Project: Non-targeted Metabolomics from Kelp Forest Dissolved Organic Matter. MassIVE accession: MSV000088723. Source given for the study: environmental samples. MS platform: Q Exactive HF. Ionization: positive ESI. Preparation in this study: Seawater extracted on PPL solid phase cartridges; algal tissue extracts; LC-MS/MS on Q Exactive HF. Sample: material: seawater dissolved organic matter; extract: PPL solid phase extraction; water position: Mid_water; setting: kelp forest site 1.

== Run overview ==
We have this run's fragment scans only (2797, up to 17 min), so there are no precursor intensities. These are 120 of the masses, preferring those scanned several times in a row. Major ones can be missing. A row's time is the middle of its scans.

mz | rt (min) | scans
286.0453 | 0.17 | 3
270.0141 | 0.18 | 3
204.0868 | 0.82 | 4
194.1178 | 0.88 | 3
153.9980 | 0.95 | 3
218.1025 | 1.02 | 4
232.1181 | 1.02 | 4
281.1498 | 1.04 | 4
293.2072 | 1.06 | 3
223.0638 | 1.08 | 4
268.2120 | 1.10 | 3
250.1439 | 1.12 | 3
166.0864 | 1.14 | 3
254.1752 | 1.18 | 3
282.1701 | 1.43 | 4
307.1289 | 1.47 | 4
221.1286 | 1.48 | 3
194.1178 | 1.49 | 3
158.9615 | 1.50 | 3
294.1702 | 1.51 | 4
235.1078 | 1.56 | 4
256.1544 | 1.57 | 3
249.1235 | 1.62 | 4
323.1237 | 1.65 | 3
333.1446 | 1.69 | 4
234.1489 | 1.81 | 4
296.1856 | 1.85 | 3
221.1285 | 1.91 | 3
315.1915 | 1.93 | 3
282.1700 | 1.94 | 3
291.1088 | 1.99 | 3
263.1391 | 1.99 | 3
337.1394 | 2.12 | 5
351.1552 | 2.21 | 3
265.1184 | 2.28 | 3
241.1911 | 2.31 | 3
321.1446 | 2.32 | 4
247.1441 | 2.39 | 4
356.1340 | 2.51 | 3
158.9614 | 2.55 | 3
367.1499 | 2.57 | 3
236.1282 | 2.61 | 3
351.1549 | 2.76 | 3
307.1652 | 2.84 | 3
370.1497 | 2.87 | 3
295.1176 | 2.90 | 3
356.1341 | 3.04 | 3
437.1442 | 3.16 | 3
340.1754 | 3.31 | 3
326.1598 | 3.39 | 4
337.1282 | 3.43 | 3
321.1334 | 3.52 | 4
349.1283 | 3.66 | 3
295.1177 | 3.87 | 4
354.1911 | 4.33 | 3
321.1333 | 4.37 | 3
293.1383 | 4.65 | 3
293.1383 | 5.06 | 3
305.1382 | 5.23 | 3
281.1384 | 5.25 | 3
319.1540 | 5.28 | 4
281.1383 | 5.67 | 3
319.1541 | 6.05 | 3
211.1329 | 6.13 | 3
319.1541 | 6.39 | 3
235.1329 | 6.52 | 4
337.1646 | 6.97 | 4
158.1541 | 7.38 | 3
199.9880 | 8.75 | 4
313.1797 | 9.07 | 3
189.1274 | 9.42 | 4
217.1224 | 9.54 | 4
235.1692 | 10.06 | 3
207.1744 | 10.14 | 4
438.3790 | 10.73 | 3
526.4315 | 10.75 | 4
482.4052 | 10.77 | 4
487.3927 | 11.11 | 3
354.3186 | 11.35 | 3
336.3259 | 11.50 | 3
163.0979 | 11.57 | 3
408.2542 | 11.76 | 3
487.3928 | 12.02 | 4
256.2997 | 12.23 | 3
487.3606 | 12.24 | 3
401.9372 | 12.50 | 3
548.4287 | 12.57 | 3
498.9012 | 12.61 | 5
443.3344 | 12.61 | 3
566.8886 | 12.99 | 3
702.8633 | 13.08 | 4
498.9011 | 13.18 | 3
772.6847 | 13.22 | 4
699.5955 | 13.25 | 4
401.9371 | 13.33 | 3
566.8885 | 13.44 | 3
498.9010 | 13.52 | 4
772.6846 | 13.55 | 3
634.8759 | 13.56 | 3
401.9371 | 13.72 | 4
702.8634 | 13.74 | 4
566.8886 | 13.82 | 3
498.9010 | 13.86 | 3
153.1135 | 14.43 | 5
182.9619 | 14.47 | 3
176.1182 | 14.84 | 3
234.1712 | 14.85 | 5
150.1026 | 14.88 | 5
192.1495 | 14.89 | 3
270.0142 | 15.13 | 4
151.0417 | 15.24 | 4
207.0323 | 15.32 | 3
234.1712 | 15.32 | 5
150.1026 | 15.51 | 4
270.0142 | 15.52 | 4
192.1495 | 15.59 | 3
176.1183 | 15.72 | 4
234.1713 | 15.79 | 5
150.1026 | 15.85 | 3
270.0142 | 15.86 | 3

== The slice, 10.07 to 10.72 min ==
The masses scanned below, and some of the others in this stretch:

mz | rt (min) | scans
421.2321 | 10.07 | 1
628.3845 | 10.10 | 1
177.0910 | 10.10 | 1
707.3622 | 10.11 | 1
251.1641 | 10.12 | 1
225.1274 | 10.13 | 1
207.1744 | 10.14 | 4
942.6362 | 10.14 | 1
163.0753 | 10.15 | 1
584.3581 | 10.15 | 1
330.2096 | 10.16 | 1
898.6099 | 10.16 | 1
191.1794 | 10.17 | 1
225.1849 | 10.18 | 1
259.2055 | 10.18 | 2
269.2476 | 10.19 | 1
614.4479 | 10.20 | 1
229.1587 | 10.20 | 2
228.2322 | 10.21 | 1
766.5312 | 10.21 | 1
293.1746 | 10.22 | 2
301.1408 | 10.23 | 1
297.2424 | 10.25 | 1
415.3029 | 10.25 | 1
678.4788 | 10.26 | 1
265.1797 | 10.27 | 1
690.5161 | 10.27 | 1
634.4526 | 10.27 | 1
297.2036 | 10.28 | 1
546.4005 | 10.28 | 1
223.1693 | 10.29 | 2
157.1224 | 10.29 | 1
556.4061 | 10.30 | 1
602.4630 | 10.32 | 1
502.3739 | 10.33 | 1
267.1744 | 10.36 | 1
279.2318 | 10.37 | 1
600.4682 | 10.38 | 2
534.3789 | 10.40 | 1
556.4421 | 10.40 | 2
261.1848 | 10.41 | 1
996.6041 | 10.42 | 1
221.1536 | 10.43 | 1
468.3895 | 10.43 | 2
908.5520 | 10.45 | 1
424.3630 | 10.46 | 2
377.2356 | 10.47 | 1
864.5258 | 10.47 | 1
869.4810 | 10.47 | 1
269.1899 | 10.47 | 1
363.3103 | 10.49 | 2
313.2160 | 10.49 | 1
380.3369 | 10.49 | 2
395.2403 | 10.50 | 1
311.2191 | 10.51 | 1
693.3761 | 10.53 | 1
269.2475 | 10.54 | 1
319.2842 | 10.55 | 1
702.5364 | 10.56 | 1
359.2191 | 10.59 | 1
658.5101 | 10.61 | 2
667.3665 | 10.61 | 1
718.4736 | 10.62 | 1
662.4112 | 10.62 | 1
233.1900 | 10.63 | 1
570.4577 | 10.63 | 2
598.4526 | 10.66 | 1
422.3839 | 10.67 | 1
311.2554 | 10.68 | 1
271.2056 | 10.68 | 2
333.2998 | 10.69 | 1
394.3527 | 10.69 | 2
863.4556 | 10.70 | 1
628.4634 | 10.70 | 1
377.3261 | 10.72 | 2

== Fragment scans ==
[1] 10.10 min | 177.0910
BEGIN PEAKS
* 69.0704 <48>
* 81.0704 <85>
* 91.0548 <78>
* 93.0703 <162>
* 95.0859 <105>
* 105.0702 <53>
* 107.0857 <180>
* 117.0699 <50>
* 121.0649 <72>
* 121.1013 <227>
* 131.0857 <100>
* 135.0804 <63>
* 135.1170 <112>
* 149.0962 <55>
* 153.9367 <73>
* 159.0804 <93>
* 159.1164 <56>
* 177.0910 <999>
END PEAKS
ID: Ion formula C11H13O2+; adduct and structure open. Confidence 1.00.
Assigned peaks:
  69.0704 = C5H9+
  81.0704 = C6H9+
  91.0548 = C7H7+
  93.0703 = C7H9+
  95.0859 = C7H11+
  105.0702 = C8H9+
  107.0857 = C8H11+
  117.0699 = C9H9+
  121.0649 = C8H9O+
  121.1013 = C9H13+
  131.0857 = C10H11+
  135.0804 = C9H11O+
  149.0962 = C10H13O+
  159.0804 = C11H11O+
  177.0910 = C11H13O2+ (precursor)

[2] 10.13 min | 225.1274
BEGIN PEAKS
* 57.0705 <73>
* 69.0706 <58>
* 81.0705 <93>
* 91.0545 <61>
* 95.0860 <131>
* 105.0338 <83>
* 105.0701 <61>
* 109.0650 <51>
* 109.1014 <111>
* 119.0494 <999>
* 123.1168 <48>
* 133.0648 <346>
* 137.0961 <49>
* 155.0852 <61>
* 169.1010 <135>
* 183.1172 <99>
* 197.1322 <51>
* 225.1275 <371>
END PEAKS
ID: Ion formula C16H17O+; adduct and structure open. Confidence 0.99.
Assigned peaks:
  57.0705 = C4H9+
  69.0706 = C5H9+
  81.0705 = C6H9+
  91.0545 = C7H7+
  95.0860 = C7H11+
  105.0338 = C7H5O+
  105.0701 = C8H9+
  109.0650 = C7H9O+
  109.1014 = C8H13+
  119.0494 = C8H7O+
  133.0648 = C9H9O+
  137.0961 = C9H13O+
  155.0852 = C12H11+
  169.1010 = C13H13+
  183.1172 = C14H15+
  197.1322 = C15H17+
  225.1275 = C16H17O+ (precursor)

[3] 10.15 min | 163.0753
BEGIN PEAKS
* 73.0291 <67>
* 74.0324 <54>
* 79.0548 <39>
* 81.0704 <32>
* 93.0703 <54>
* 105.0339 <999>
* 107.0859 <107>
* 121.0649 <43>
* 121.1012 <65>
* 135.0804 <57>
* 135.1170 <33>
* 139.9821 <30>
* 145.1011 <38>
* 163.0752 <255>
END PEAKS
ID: Ion formula C10H11O2+; adduct and structure open. Confidence 1.00.
Assigned peaks:
  73.0291 = C3H5O2+
  93.0703 = C7H9+
  105.0339 = C7H5O+
  107.0859 = C8H11+
  121.0649 = C8H9O+
  135.0804 = C9H11O+
  163.0752 = C10H11O2+ (precursor)

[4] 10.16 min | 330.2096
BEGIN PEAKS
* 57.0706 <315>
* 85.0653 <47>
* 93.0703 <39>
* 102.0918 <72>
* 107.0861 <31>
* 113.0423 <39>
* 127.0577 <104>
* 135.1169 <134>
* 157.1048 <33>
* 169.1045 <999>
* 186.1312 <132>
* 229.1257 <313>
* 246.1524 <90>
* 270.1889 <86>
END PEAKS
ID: C17H32NO3S+; most likely C17H31NO3S as [M+H]+. No structure assigned. Confidence 0.91.
Assigned peaks:
  57.0706 = C4H9+
  85.0653 = C5H9O+
  102.0918 = C5H12NO+
  127.0577 = C7H11S+
  135.1169 = C10H15+
  169.1045 = C10H17S+
  186.1312 = C10H20NS+
  229.1257 = C12H21O2S+
  246.1524 = C12H24NO2S+
  270.1889 = C15H28NOS+

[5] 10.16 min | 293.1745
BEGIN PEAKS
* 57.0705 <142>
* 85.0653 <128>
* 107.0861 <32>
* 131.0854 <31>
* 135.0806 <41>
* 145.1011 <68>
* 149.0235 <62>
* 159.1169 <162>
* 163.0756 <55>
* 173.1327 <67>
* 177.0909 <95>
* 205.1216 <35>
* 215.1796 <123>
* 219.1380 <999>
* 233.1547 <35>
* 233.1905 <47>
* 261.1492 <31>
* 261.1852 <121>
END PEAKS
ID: Ion formula C17H25O4+; adduct and structure open. Confidence 1.00.
Assigned peaks:
  57.0705 = C4H9+
  85.0653 = C5H9O+
  135.0806 = C9H11O+
  145.1011 = C11H13+
  149.0235 = C8H5O3+
  159.1169 = C12H15+
  163.0756 = C10H11O2+
  173.1327 = C13H17+
  177.0909 = C11H13O2+
  215.1796 = C16H23+
  219.1380 = C14H19O2+

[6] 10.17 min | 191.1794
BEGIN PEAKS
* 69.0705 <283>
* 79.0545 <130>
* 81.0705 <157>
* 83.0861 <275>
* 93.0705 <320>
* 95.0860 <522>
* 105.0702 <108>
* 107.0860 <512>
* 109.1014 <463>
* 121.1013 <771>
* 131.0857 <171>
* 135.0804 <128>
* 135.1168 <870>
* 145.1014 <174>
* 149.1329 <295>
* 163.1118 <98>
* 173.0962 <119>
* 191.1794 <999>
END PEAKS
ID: Ion formula C14H23+; adduct and structure open. Confidence 1.00.
Assigned peaks:
  69.0705 = C5H9+
  79.0545 = C6H7+
  81.0705 = C6H9+
  83.0861 = C6H11+
  93.0705 = C7H9+
  95.0860 = C7H11+
  105.0702 = C8H9+
  107.0860 = C8H11+
  109.1014 = C8H13+
  121.1013 = C9H13+
  135.1168 = C10H15+
  149.1329 = C11H17+
  191.1794 = C14H23+ (precursor)

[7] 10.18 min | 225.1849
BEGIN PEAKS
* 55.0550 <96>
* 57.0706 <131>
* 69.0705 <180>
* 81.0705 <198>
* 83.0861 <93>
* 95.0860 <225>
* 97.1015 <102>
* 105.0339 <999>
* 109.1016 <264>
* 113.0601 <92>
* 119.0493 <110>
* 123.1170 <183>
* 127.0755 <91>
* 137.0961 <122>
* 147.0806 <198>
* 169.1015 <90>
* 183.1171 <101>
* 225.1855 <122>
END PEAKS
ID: Ion formula C14H25O2+; adduct and structure open.

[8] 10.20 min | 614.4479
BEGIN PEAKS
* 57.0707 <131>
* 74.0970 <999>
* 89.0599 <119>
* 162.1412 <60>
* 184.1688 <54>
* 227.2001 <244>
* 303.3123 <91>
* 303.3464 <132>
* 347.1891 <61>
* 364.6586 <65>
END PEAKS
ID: Ion formula C30H64NO11+; adduct and structure open. Confidence 0.98. Likely class: Fatty Acyls. This scan alone may not settle the call.
Assigned peaks:
  57.0707 = C4H9+
  89.0599 = C4H9O2+

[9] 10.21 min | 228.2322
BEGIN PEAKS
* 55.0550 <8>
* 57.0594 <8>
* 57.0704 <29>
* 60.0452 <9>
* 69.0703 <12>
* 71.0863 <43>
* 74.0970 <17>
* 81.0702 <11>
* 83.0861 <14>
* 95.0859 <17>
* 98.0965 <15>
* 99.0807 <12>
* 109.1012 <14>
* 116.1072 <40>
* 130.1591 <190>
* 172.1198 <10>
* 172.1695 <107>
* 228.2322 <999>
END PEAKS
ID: C14H30NO+; most likely C14H29NO as [M+H]+. No structure assigned. Confidence 0.97. Likely class: Fatty Acyls.
Assigned peaks:
  55.0550 = C4H7+
  57.0704 = C4H9+
  60.0452 = C2H6NO+
  69.0703 = C5H9+
  71.0863 = C5H11+
  74.0970 = C4H12N+
  81.0702 = C6H9+
  83.0861 = C6H11+
  95.0859 = C7H11+
  98.0965 = C6H12N+
  99.0807 = C6H11O+
  109.1012 = C8H13+
  116.1072 = C6H14NO+
  130.1591 = C8H20N+
  172.1695 = C10H22NO+
  228.2322 = C14H30NO+ (precursor)

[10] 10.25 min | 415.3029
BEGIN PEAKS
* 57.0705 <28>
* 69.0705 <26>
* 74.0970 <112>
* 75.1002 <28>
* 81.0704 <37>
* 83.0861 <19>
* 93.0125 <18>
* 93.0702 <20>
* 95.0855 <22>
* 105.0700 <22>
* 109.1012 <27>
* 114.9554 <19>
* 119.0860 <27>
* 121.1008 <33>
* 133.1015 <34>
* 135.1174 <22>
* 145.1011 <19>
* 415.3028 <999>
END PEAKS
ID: C21H44NaO6+; most likely C21H44O6 as [M+Na]+. No structure assigned. Confidence 0.82. Likely class: Organooxygen compounds. Another ion of the same compound would help confirm this.
Assigned peaks:
  57.0705 = C4H9+
  69.0705 = C5H9+
  81.0704 = C6H9+
  83.0861 = C6H11+
  93.0702 = C7H9+
  95.0855 = C7H11+
  105.0700 = C8H9+
  109.1012 = C8H13+
  119.0860 = C9H11+
  121.1008 = C9H13+
  133.1015 = C10H13+
  135.1174 = C10H15+
  145.1011 = C11H13+
  415.3028 = C21H44NaO6+ (precursor)

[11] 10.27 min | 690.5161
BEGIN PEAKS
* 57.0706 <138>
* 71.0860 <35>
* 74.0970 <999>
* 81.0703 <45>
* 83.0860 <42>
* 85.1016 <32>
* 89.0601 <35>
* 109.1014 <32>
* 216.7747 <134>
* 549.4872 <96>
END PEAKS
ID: Tentative formulas, best first: C37H72NO10+, score 0.43. By mass alone: 74.0970 C4H12N+.

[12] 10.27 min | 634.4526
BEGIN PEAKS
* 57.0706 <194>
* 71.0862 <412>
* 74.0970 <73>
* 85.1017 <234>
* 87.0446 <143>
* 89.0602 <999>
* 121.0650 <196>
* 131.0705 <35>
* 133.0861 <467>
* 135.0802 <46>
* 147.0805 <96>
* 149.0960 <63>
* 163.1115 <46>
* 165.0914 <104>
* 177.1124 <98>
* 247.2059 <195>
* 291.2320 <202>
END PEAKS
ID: Ion formula C33H64NO10+; adduct and structure open. Confidence 1.00.
Assigned peaks:
  57.0706 = C4H9+
  71.0862 = C5H11+
  85.1017 = C6H13+
  87.0446 = C4H7O2+
  89.0602 = C4H9O2+
  121.0650 = C8H9O+
  133.0861 = C6H13O3+
  135.0802 = C9H11O+
  147.0805 = C10H11O+
  149.0960 = C10H13O+
  163.1115 = C11H15O+
  165.0914 = C10H13O2+
  177.1124 = C8H17O4+
  247.2059 = C17H27O+
  291.2320 = C19H31O2+

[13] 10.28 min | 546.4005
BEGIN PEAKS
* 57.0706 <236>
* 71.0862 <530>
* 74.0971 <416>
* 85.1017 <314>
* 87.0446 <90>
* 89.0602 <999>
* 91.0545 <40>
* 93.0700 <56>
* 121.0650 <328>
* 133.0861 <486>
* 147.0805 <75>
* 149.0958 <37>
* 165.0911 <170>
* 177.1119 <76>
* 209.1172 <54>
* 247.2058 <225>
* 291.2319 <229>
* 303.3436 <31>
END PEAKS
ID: Ion formula C29H56NO8+; adduct and structure open. Confidence 1.00.
Assigned peaks:
  57.0706 = C4H9+
  71.0862 = C5H11+
  85.1017 = C6H13+
  87.0446 = C4H7O2+
  91.0545 = C7H7+
  93.0700 = C7H9+
  121.0650 = C8H9O+
  147.0805 = C10H11O+
  165.0911 = C10H13O2+
  209.1172 = C12H17O3+
  247.2058 = C17H27O+
  291.2319 = C19H31O2+

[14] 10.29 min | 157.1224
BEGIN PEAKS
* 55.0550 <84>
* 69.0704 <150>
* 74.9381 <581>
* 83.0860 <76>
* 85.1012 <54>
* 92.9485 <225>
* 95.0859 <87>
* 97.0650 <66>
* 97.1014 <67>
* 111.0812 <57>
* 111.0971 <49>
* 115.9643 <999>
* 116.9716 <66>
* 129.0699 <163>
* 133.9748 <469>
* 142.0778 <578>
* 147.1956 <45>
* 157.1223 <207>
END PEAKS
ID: Best ion formula, uncertain: C9H17O2+. The call may need more than this one scan. Much of the strong signal is not assigned to this ion.

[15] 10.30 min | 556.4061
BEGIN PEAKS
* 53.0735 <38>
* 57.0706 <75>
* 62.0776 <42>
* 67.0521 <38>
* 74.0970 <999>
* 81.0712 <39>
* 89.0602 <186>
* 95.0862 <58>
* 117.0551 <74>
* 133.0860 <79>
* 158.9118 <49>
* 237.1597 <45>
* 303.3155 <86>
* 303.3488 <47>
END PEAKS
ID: Tentative formulas, best first: C27H58NO10+, score 0.60. If C27H58NO10+: assigned ions: 133.0860 C6H13O3+, 117.0551 C5H9O3+, 95.0862 C7H11+, 89.0602 C4H9O2+, 57.0706 C4H9+.

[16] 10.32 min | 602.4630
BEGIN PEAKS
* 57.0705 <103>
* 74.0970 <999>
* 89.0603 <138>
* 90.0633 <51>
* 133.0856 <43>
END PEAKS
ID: Tentative formulas, best first: C33H64NO8+, score 0.78. The first would be C33H63NO8 as [M+H]+. If C33H64NO8+: fragments: 74.0970 C4H12N+, 57.0705 C4H9+.

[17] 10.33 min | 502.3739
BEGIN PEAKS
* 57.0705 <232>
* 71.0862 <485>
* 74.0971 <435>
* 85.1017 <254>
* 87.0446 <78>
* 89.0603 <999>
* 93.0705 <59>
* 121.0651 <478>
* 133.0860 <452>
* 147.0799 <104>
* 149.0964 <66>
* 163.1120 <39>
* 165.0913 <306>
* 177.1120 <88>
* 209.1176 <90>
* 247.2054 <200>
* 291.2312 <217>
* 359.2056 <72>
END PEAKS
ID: Ion formula C27H52NO7+; adduct and structure open. Confidence 1.00.
Assigned peaks:
  57.0705 = C4H9+
  71.0862 = C5H11+
  85.1017 = C6H13+
  87.0446 = C4H7O2+
  93.0705 = C7H9+
  121.0651 = C8H9O+
  147.0799 = C10H11O+
  149.0964 = C10H13O+
  165.0913 = C10H13O2+
  209.1176 = C12H17O3+
  247.2054 = C17H27O+

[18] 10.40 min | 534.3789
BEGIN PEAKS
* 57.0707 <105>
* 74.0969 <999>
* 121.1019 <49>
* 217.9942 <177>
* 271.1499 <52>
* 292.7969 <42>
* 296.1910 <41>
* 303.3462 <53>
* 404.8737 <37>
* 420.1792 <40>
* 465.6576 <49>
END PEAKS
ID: C31H52NO6+; most likely C31H51NO6 as [M+H]+. No structure assigned. Confidence 0.74.
Assigned peaks:
  57.0707 = C4H9+
  74.0969 = C4H12N+
  121.1019 = C9H13+
  271.1499 = C21H19+

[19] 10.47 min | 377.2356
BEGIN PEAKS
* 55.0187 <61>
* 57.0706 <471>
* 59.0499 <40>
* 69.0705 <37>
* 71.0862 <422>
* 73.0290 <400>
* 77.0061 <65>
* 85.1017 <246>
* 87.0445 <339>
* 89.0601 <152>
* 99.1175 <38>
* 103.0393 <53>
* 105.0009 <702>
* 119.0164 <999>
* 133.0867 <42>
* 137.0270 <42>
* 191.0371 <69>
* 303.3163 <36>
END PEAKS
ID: C19H37O5S+; most likely C19H36O5S as [M+H]+. No structure assigned. Confidence 0.88.
Assigned peaks:
  55.0187 = C3H3O+
  57.0706 = C4H9+
  71.0862 = C5H11+
  73.0290 = C3H5O2+
  77.0061 = C2H5OS+
  85.1017 = C6H13+
  87.0445 = C4H7O2+
  103.0393 = C4H7O3+
  105.0009 = C3H5O2S+
  119.0164 = C4H7O2S+
  137.0270 = C4H9O3S+
  191.0371 = C7H11O4S+

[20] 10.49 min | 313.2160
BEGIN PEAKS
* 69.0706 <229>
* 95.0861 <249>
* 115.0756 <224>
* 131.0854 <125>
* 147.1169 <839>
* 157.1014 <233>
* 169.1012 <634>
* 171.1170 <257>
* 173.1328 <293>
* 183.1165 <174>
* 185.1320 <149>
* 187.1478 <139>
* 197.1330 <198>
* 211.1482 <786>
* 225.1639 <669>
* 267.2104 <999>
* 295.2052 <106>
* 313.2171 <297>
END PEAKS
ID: Ion formula C21H29O2+; adduct and structure open. Confidence 1.00.
Assigned peaks:
  69.0706 = C5H9+
  95.0861 = C7H11+
  115.0756 = C6H11O2+
  131.0854 = C10H11+
  147.1169 = C11H15+
  157.1014 = C12H13+
  169.1012 = C13H13+
  171.1170 = C13H15+
  173.1328 = C13H17+
  183.1165 = C14H15+
  187.1478 = C14H19+
  197.1330 = C15H17+
  211.1482 = C16H19+
  225.1639 = C17H21+
  313.2171 = C21H29O2+ (precursor)

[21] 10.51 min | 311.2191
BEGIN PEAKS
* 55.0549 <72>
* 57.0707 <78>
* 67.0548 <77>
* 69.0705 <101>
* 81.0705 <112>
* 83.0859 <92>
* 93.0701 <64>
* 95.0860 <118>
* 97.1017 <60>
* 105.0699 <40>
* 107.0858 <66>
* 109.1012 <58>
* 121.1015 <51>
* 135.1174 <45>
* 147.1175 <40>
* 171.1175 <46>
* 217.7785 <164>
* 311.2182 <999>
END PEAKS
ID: By mass alone: 109.1012 C8H13+, 107.0858 C8H11+, 105.0699 C8H9+, 97.1017 C7H13+, 95.0860 C7H11+, 93.0701 C7H9+, 83.0859 C6H11+, 81.0705 C6H9+, 69.0705 C5H9+, 67.0548 C5H7+.

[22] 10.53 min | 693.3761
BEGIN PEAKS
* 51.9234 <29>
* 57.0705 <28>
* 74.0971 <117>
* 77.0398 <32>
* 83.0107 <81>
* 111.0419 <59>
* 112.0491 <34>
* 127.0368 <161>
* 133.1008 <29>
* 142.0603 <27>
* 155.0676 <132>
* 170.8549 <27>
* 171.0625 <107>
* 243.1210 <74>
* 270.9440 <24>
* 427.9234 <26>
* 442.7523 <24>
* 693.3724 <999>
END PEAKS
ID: By mass alone: 74.0971 C4H12N+, 57.0705 C4H9+.

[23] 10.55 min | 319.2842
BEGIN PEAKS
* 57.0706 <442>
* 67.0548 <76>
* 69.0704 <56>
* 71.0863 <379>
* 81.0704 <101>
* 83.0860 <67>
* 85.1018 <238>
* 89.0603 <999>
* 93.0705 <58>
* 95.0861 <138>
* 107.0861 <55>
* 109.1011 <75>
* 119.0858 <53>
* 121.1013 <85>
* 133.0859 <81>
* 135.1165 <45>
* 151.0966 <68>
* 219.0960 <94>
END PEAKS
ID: Likely Triethylene Glycol Monododecyl Ether, CCCCCCCCCCCCOCCOCCOCCO or a close isomer (C18H38O4, [M+H]+). Confidence 0.79.
Assigned peaks:
  57.0706 = C4H9+
  67.0548 = C5H7+
  69.0704 = C5H9+
  71.0863 = C5H11+
  81.0704 = C6H9+
  83.0860 = C6H11+
  85.1018 = C6H13+
  93.0705 = C7H9+
  95.0861 = C7H11+
  107.0861 = C8H11+
  109.1011 = C8H13+
  119.0858 = C9H11+
  121.1013 = C9H13+
  135.1165 = C10H15+
  151.0966 = C6H15O4+

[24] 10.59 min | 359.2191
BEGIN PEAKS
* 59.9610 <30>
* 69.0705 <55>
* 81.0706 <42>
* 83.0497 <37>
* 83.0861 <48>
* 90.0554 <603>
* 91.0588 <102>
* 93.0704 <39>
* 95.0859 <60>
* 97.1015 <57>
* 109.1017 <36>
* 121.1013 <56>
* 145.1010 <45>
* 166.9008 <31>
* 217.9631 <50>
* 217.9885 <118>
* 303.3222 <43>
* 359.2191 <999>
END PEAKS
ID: Best ion formula, uncertain: C17H31N2O6+. Confidence 0.69.
Assigned peaks:
  69.0705 = C5H9+
  81.0706 = C6H9+
  83.0497 = C5H7O+
  83.0861 = C6H11+
  90.0554 = C3H8NO2+
  93.0704 = C7H9+
  95.0859 = C7H11+
  97.1015 = C7H13+
  109.1017 = C8H13+
  121.1013 = C9H13+
  145.1010 = C11H13+
  359.2191 = C17H31N2O6+ (precursor)

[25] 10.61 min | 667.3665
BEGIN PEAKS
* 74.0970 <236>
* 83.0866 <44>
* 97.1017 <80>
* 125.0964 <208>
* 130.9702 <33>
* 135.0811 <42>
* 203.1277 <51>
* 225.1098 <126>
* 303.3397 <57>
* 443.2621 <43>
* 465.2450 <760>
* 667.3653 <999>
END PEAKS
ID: C33H56NaO12+; most likely C33H56O12 as [M+Na]+. No structure assigned.

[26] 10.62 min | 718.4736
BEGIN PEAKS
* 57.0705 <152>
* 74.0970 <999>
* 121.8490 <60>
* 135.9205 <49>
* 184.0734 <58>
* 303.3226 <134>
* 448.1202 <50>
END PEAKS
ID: Tentative formulas, best first: C37H68NO12+, score 0.31. By mass alone: 74.0970 C4H12N+.

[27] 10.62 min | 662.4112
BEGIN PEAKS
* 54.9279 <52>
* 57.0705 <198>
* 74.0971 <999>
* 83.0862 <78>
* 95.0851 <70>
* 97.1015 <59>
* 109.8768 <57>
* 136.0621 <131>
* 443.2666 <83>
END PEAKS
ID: Appears at about the same time as scan 25, and together they fit one molecule, C33H56O12, as [M+Na]+ there and [M+NH4]+ here. That would make the ion C33H60NO12+.
Assigned peaks:
  57.0705 = C4H9+
  83.0862 = C6H11+
  95.0851 = C7H11+
  97.1015 = C7H13+

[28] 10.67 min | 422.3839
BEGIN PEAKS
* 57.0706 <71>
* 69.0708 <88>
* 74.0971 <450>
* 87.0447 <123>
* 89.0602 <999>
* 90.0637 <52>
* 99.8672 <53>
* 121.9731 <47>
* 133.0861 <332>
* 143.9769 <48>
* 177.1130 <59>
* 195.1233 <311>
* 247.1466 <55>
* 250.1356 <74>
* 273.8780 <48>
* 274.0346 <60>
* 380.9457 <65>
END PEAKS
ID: Best ion formula, uncertain: C23H52NO5+. Confidence 0.80.
Assigned peaks:
  57.0706 = C4H9+
  69.0708 = C5H9+
  87.0447 = C4H7O2+
  195.1233 = C8H19O5+

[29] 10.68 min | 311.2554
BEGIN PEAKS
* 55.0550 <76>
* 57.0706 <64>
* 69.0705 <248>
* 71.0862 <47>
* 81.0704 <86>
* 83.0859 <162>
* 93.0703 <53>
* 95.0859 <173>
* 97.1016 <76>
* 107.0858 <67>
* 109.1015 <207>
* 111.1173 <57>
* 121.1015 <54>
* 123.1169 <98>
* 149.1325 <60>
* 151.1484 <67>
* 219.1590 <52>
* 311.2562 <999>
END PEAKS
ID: C17H36NaO3+; most likely C17H36O3 as [M+Na]+. No structure assigned. Another ion of the same compound would help confirm this. Confidence 0.79.
Assigned peaks:
  55.0550 = C4H7+
  57.0706 = C4H9+
  69.0705 = C5H9+
  71.0862 = C5H11+
  81.0704 = C6H9+
  83.0859 = C6H11+
  93.0703 = C7H9+
  95.0859 = C7H11+
  97.1016 = C7H13+
  107.0858 = C8H11+
  109.1015 = C8H13+
  111.1173 = C8H15+
  121.1015 = C9H13+
  123.1169 = C9H15+
  149.1325 = C11H17+
  151.1484 = C11H19+
  311.2562 = C17H36NaO3+ (precursor)

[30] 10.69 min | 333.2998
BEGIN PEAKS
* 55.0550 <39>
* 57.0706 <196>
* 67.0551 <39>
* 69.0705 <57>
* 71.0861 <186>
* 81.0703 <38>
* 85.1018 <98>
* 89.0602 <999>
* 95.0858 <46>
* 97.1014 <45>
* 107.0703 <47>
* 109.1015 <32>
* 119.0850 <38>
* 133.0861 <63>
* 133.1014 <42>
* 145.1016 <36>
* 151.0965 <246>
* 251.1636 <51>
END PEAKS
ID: Tentatively 2-[2-(2-tridecoxyethoxy)ethoxy]ethanol, CCCCCCCCCCCCCOCCOCCOCCO or a related isomer (C19H40O4, [M+H]+). Confidence 0.62.
Assigned peaks:
  57.0706 = C4H9+
  69.0705 = C5H9+
  71.0861 = C5H11+
  85.1018 = C6H13+
  95.0858 = C7H11+
  97.1014 = C7H13+
  107.0703 = C4H11O3+
  133.1014 = C10H13+
  151.0965 = C6H15O4+

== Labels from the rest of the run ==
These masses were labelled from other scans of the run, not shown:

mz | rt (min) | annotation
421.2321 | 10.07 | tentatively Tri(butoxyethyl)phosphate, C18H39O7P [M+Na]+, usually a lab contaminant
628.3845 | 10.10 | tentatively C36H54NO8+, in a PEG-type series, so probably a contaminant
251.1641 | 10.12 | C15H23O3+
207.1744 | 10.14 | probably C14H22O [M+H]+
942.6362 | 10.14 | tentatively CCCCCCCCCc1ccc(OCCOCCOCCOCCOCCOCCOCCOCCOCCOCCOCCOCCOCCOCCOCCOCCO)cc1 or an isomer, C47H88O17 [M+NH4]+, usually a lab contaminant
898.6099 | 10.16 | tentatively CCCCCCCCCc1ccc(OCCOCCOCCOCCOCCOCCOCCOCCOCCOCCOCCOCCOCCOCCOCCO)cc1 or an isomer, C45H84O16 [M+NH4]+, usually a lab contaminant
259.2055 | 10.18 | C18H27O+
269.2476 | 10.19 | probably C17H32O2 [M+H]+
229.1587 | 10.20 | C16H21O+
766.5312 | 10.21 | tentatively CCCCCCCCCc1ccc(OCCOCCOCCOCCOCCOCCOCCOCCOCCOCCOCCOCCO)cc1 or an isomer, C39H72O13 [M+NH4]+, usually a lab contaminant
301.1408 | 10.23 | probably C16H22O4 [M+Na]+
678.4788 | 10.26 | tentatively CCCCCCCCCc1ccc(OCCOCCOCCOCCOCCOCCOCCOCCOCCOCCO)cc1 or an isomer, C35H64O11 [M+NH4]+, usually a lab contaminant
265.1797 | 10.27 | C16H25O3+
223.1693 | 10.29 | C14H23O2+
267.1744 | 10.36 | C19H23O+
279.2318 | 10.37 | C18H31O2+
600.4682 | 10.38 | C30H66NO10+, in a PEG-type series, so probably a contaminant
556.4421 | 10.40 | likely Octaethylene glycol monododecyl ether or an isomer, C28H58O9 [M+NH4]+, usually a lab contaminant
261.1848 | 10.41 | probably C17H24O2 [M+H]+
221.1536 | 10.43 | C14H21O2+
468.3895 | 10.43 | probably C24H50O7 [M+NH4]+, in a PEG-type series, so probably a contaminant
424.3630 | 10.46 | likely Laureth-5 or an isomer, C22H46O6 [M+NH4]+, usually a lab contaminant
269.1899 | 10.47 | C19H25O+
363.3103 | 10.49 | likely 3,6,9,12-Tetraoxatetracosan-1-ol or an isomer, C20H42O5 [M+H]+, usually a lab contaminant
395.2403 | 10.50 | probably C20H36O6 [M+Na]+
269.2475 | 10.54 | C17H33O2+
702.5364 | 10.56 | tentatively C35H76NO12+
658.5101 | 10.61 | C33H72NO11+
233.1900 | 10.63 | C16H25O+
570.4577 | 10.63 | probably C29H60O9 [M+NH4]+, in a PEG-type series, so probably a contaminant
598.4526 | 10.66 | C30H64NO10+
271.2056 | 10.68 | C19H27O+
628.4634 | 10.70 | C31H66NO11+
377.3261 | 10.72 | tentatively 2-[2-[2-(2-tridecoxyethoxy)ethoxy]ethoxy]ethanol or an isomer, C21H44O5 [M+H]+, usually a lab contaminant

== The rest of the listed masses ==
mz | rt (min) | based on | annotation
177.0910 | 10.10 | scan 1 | C11H13O2+
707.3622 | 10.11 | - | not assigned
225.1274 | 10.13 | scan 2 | C16H17O+
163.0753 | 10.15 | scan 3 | C10H11O2+
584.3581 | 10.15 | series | probably a PEG-type polymer or detergent, in a series with steps of C2H4O
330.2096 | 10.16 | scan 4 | probably C17H31NO3S [M+H]+
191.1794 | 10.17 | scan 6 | C14H23+
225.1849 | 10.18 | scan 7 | probably C14H25O2+
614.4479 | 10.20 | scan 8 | probably C30H64NO11+
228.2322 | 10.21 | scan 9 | probably C14H29NO [M+H]+
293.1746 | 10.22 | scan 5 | C17H25O4+
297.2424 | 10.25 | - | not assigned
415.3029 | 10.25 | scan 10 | probably C21H44O6 [M+Na]+
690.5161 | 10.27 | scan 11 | not assigned
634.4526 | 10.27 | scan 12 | C33H64NO10+, in a PEG-type series, so probably a contaminant
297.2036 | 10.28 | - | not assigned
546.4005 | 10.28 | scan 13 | C29H56NO8+, in a PEG-type series, so probably a contaminant
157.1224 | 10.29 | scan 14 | tentatively C9H17O2+ (the spectrum may be mixed)
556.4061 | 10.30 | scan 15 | not assigned
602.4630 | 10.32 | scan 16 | not assigned
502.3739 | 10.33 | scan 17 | C27H52NO7+, in a PEG-type series, so probably a contaminant
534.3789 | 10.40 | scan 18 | probably C31H51NO6 [M+H]+
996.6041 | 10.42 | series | probably a PEG-type polymer or detergent, in a series with steps of C2H4O
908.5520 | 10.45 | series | probably a PEG-type polymer or detergent, in a series with steps of C2H4O
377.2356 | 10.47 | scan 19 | probably C19H36O5S [M+H]+
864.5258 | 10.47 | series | probably a PEG-type polymer or detergent, in a series with steps of C2H4O
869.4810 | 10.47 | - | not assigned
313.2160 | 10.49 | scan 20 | C21H29O2+
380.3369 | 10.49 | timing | probably [M+NH4]+ of the molecule that gives 363.3103 (likely 3,6,9,12-Tetraoxatetracosan-1-ol or an isomer), usually a lab contaminant
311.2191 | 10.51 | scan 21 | not assigned
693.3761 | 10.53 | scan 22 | not assigned
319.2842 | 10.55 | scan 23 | likely Triethylene Glycol Monododecyl Ether or an isomer, C18H38O4 [M+H]+, usually a lab contaminant
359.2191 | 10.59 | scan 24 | tentatively C17H31N2O6+
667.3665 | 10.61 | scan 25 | probably C33H56O12 [M+Na]+
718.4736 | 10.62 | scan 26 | not assigned
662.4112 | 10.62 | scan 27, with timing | probably [M+NH4]+ of the molecule that gives 667.3665 (C33H56O12)
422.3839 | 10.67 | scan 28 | tentatively C23H52NO5+, in a PEG-type series, so probably a contaminant
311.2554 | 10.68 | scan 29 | probably C17H36O3 [M+Na]+
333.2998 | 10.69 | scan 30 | tentatively 2-[2-(2-tridecoxyethoxy)ethoxy]ethanol or an isomer, C19H40O4 [M+H]+, usually a lab contaminant
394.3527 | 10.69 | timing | probably [M+NH4]+ of the molecule that gives 377.3261 (C21H44O5), usually a lab contaminant
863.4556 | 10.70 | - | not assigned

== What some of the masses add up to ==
- At 10.49 min, 2 masses probably come from one molecule, likely 3,6,9,12-Tetraoxatetracosan-1-ol or an isomer (C20H42O5), usually a lab contaminant: 363.3103 [M+H]+ and 380.3369 [M+NH4]+.
- At 10.61 min, 2 masses probably come from one molecule, C33H56O12: 667.3665 [M+Na]+ and 662.4112 [M+NH4]+.
- At 10.72 min, 2 masses probably come from one molecule, tentatively 2-[2-[2-(2-tridecoxyethoxy)ethoxy]ethoxy]ethanol or an isomer (C21H44O5), usually a lab contaminant: 377.3261 [M+H]+ and 394.3527 [M+NH4]+.